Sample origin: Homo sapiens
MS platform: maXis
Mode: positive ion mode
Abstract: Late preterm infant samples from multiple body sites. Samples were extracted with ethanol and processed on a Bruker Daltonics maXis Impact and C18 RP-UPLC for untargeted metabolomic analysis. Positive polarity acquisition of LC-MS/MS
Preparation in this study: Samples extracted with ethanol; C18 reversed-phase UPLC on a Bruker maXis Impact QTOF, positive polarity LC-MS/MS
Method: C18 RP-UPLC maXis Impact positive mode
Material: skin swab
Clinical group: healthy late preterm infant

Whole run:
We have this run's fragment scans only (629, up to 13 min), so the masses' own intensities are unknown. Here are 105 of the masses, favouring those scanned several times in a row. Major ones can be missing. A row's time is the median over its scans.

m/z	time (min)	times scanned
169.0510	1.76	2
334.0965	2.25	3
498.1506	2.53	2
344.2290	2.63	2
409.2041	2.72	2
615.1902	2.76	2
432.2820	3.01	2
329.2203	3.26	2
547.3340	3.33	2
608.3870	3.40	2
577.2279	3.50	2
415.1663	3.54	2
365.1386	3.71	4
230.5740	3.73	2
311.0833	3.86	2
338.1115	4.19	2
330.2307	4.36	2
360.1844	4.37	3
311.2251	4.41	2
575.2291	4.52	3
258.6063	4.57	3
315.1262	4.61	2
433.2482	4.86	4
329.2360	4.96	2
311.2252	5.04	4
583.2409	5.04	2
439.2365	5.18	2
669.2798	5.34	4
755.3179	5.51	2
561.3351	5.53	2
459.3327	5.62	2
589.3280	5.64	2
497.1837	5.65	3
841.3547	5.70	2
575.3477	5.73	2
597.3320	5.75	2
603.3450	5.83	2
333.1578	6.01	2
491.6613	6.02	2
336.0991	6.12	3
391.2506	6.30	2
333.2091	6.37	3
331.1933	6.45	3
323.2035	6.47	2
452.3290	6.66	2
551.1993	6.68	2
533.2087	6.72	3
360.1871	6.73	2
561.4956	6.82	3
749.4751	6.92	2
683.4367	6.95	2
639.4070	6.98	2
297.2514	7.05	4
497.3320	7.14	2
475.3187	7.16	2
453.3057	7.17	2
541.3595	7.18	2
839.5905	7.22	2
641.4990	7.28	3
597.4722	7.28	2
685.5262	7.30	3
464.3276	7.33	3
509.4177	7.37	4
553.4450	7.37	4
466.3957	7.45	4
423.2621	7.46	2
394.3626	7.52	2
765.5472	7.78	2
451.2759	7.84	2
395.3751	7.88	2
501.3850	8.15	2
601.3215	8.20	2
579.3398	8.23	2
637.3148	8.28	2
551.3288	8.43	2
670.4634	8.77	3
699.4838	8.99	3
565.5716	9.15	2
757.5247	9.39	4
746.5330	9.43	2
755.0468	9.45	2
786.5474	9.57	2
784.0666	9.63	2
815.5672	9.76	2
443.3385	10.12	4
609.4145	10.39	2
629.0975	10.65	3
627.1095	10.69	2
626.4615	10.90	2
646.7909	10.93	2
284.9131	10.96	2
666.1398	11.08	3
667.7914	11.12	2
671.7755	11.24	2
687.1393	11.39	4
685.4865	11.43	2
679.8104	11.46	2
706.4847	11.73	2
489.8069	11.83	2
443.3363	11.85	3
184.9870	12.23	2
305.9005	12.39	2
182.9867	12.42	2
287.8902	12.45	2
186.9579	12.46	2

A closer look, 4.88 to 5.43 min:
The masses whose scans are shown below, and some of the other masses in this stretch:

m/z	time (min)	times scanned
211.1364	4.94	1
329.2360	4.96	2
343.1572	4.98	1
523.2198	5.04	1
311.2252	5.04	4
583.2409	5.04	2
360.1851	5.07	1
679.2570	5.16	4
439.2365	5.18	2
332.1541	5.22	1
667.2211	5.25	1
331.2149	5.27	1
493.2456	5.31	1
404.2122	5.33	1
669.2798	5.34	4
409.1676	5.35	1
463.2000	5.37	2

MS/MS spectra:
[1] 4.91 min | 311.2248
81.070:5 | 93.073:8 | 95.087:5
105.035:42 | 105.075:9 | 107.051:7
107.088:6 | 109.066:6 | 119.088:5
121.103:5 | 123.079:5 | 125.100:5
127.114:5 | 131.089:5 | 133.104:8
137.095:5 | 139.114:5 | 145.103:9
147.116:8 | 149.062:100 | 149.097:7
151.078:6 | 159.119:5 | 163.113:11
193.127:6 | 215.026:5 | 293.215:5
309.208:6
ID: Composition C18H31O4+; not identified further. This scan alone may not settle the call. Much of the strong signal is not assigned to this ion.

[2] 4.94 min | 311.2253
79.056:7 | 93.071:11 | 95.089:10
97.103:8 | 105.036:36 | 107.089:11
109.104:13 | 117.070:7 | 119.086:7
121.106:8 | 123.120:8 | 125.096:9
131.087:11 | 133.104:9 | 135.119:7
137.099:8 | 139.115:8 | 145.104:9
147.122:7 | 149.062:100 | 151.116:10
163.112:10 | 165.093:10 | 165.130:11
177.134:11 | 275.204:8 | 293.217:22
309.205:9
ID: Composition C18H31O4+; not identified further. This scan alone may not settle the call. Much of the strong signal is not assigned to this ion.

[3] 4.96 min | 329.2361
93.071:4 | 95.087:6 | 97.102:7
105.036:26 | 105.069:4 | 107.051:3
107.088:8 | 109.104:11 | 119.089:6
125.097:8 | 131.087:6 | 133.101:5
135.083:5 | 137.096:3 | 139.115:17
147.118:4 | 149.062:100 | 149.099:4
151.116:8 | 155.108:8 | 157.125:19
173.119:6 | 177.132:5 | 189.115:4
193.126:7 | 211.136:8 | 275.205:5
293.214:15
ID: Composition C18H33O5+; not identified further. Another ion of the same compound would help confirm this. Much of the strong signal is not assigned to this ion.

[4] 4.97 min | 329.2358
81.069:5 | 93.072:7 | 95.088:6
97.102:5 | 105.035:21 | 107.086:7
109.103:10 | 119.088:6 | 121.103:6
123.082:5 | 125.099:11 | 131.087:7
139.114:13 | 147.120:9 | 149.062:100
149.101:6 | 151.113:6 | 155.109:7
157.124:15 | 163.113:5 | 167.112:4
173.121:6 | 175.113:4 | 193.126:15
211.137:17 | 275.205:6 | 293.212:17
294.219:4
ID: Composition C18H33O5+; not identified further. Another ion of the same compound would help confirm this. Much of the strong signal is not assigned to this ion.

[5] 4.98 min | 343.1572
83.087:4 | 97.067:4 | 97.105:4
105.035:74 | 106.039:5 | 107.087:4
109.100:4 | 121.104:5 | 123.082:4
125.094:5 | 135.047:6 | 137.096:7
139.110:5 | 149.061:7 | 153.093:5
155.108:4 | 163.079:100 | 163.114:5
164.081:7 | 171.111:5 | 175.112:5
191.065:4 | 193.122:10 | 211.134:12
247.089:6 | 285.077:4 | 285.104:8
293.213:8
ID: Tentative composition C20H23O5+. Much of the strong signal is not assigned to this ion.

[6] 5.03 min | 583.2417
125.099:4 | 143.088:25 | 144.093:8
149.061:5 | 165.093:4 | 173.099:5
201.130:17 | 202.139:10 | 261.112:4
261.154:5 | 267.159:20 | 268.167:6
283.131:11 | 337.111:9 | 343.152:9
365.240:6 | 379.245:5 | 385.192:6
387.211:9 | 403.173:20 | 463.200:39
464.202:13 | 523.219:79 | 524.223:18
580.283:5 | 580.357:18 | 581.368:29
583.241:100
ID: Tentative composition C26H40NaO13+.
Annotated peaks: 149.061 C9H9O2+; 165.093 C10H13O2+; 201.130 C14H17O+; 343.152 C18H24NaO5+; 387.211 C21H32NaO5+; 403.173 C20H28NaO7+; 463.200 C24H31O9+; 583.241 precursor

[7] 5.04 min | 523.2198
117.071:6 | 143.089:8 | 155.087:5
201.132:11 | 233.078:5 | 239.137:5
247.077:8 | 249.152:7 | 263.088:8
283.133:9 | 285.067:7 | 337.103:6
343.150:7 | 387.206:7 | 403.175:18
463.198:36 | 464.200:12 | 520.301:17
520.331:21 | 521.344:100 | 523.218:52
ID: Tentative composition C24H36NaO11+. This scan alone may not settle the call.

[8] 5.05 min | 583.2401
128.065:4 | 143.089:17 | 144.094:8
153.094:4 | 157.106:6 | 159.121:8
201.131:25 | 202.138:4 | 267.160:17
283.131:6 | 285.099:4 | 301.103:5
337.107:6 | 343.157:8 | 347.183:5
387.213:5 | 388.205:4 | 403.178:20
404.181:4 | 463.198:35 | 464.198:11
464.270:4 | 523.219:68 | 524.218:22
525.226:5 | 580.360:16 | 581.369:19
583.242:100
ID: Tentative composition C26H40NaO13+.
Annotated peaks: 285.099 C13H17O7+; 343.157 C13H27O10+; 403.178 C20H28NaO7+; 583.242 precursor

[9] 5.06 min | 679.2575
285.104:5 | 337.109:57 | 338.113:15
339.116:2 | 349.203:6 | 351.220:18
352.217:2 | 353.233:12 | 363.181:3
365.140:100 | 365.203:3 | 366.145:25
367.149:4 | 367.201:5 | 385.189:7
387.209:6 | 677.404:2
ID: Formula candidates: C26H48O18P+ 0.13.

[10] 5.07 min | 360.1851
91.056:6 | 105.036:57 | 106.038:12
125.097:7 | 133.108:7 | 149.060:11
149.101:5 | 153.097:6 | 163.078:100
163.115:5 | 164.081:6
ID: Composition C20H26NO5+; not identified further. This scan alone may not settle the call. Much of the strong signal is not assigned to this ion.

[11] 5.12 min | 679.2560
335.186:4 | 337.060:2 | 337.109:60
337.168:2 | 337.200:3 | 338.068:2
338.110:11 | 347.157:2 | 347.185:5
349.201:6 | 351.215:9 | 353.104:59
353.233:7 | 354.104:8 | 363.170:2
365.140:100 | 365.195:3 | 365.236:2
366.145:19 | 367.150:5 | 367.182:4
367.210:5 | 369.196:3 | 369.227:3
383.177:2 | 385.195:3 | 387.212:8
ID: Formula candidates: C40H39O10+ 0.18.

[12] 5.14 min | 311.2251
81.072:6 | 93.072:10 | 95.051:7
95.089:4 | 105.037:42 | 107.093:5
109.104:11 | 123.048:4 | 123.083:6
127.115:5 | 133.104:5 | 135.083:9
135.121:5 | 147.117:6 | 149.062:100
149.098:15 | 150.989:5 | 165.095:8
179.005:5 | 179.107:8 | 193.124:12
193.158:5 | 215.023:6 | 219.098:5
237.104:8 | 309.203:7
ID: Tentative composition C18H31O4+. This scan alone may not settle the call. Much of the strong signal is not assigned to this ion.

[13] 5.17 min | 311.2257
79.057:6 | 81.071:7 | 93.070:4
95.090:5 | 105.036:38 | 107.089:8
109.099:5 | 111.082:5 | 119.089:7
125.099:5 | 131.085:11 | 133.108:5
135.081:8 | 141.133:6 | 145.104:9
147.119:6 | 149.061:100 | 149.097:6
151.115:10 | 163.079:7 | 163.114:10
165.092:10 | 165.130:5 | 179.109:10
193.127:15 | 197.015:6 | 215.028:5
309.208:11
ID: Composition C18H31O4+; not identified further. This scan alone may not settle the call.
Annotated peaks: 81.071 C6H9+; 93.070 C7H9+; 111.082 C7H11O+; 131.085 C10H11+; 135.081 C9H11O+; 149.061 C9H9O2+; 149.097 C10H13O+; 165.092 C10H13O2+; 179.109 C11H15O2+

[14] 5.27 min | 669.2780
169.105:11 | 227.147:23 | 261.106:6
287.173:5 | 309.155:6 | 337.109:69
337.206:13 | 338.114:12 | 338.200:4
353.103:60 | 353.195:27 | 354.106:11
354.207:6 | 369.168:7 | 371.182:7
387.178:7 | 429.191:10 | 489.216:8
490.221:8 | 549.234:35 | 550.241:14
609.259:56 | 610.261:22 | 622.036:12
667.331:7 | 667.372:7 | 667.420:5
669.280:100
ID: Tentative composition C30H46NaO15+.
Annotated peaks: 309.155 C13H25O8+; 369.168 C20H26NaO5+; 429.191 C22H30NaO7+; 669.280 precursor

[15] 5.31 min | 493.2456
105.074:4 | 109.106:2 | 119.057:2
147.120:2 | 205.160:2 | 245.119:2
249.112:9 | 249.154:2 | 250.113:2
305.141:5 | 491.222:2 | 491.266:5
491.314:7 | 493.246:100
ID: Tentative composition C24H38NaO9+. This scan alone may not settle the call.

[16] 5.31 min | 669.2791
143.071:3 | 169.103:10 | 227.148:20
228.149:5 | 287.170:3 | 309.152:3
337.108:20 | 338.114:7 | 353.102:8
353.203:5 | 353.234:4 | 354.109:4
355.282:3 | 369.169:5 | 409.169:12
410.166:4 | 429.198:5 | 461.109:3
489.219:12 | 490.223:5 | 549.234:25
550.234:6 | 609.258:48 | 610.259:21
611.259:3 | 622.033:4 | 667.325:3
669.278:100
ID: Tentative composition C30H46NaO15+. This scan alone may not settle the call.
Annotated peaks: 143.071 C7H11O3+; 169.103 C13H13+; 369.169 C20H26NaO5+; 429.198 C17H33O12+; 489.219 C19H37O14+; 669.278 precursor

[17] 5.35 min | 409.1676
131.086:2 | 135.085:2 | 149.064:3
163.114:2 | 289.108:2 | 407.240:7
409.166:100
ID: Tentative composition C22H26NaO6+. This scan alone may not settle the call.

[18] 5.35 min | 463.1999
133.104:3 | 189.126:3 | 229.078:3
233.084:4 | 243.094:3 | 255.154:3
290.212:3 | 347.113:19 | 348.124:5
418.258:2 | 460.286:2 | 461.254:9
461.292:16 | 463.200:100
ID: Tentative composition C22H32NaO9+. This scan alone may not settle the call.

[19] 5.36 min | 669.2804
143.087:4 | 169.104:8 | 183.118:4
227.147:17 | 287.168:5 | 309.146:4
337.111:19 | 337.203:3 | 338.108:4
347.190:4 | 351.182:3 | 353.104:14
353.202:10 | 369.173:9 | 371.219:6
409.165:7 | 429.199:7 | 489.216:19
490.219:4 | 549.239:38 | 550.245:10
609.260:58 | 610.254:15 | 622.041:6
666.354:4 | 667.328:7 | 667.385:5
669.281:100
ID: Tentative composition C30H46NaO15+. This scan alone may not settle the call.
Annotated peaks: 143.087 C11H11+; 183.118 C14H15+; 287.168 C18H23O3+; 337.203 C19H29O5+; 347.190 C20H27O5+; 369.173 C15H29O10+; 409.165 C15H30NaO11+; 429.199 C17H33O12+; 549.239 C28H37O11+; 669.281 precursor

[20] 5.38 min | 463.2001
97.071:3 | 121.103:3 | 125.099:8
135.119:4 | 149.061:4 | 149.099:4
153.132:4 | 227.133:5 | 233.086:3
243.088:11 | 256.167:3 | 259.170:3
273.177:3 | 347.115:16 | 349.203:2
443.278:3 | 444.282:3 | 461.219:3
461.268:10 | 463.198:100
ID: Tentative composition C22H32NaO9+. This scan alone may not settle the call.

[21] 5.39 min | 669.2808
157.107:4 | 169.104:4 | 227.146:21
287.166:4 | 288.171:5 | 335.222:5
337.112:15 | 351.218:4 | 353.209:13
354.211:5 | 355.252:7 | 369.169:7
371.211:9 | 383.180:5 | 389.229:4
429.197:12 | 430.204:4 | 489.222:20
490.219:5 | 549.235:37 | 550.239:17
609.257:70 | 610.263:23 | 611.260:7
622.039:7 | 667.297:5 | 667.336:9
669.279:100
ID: Tentative composition C30H46NaO15+. This scan alone may not settle the call.
Annotated peaks: 227.146 C16H19O+; 287.166 C18H23O3+; 355.252 C20H35O5+; 369.169 C20H26NaO5+; 371.211 C19H31O7+; 383.180 C21H28NaO5+; 429.197 C17H33O12+; 669.279 precursor

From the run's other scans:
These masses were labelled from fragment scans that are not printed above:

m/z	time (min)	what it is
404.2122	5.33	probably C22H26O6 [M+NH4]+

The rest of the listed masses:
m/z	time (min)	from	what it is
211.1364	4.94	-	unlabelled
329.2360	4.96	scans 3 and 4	probably C18H33O5+ (the spectrum may be mixed)
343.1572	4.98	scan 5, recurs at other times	tentatively C20H23O5+ (the spectrum may be mixed) (perhaps background, or a peak's tail)
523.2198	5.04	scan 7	tentatively C24H36NaO11+
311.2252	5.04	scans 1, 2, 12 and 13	probably C18H31O4+ (the spectrum may be mixed)
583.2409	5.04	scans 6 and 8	tentatively C26H40NaO13+
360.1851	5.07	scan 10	probably C20H26NO5+ (the spectrum may be mixed)
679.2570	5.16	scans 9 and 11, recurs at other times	unlabelled (perhaps background, or a peak's tail)
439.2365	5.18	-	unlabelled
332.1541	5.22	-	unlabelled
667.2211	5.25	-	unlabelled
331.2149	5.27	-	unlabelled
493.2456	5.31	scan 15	tentatively C24H38NaO9+
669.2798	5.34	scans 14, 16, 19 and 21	tentatively C30H46NaO15+
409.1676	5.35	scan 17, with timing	probably [M+Na]+ of the molecule that gives 404.2122 (C22H26O6)
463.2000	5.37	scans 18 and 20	tentatively C22H32NaO9+

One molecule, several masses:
- At 5.33 min, 2 masses probably come from one molecule, C22H26O6: 404.2122 [M+NH4]+ and 409.1676 [M+Na]+.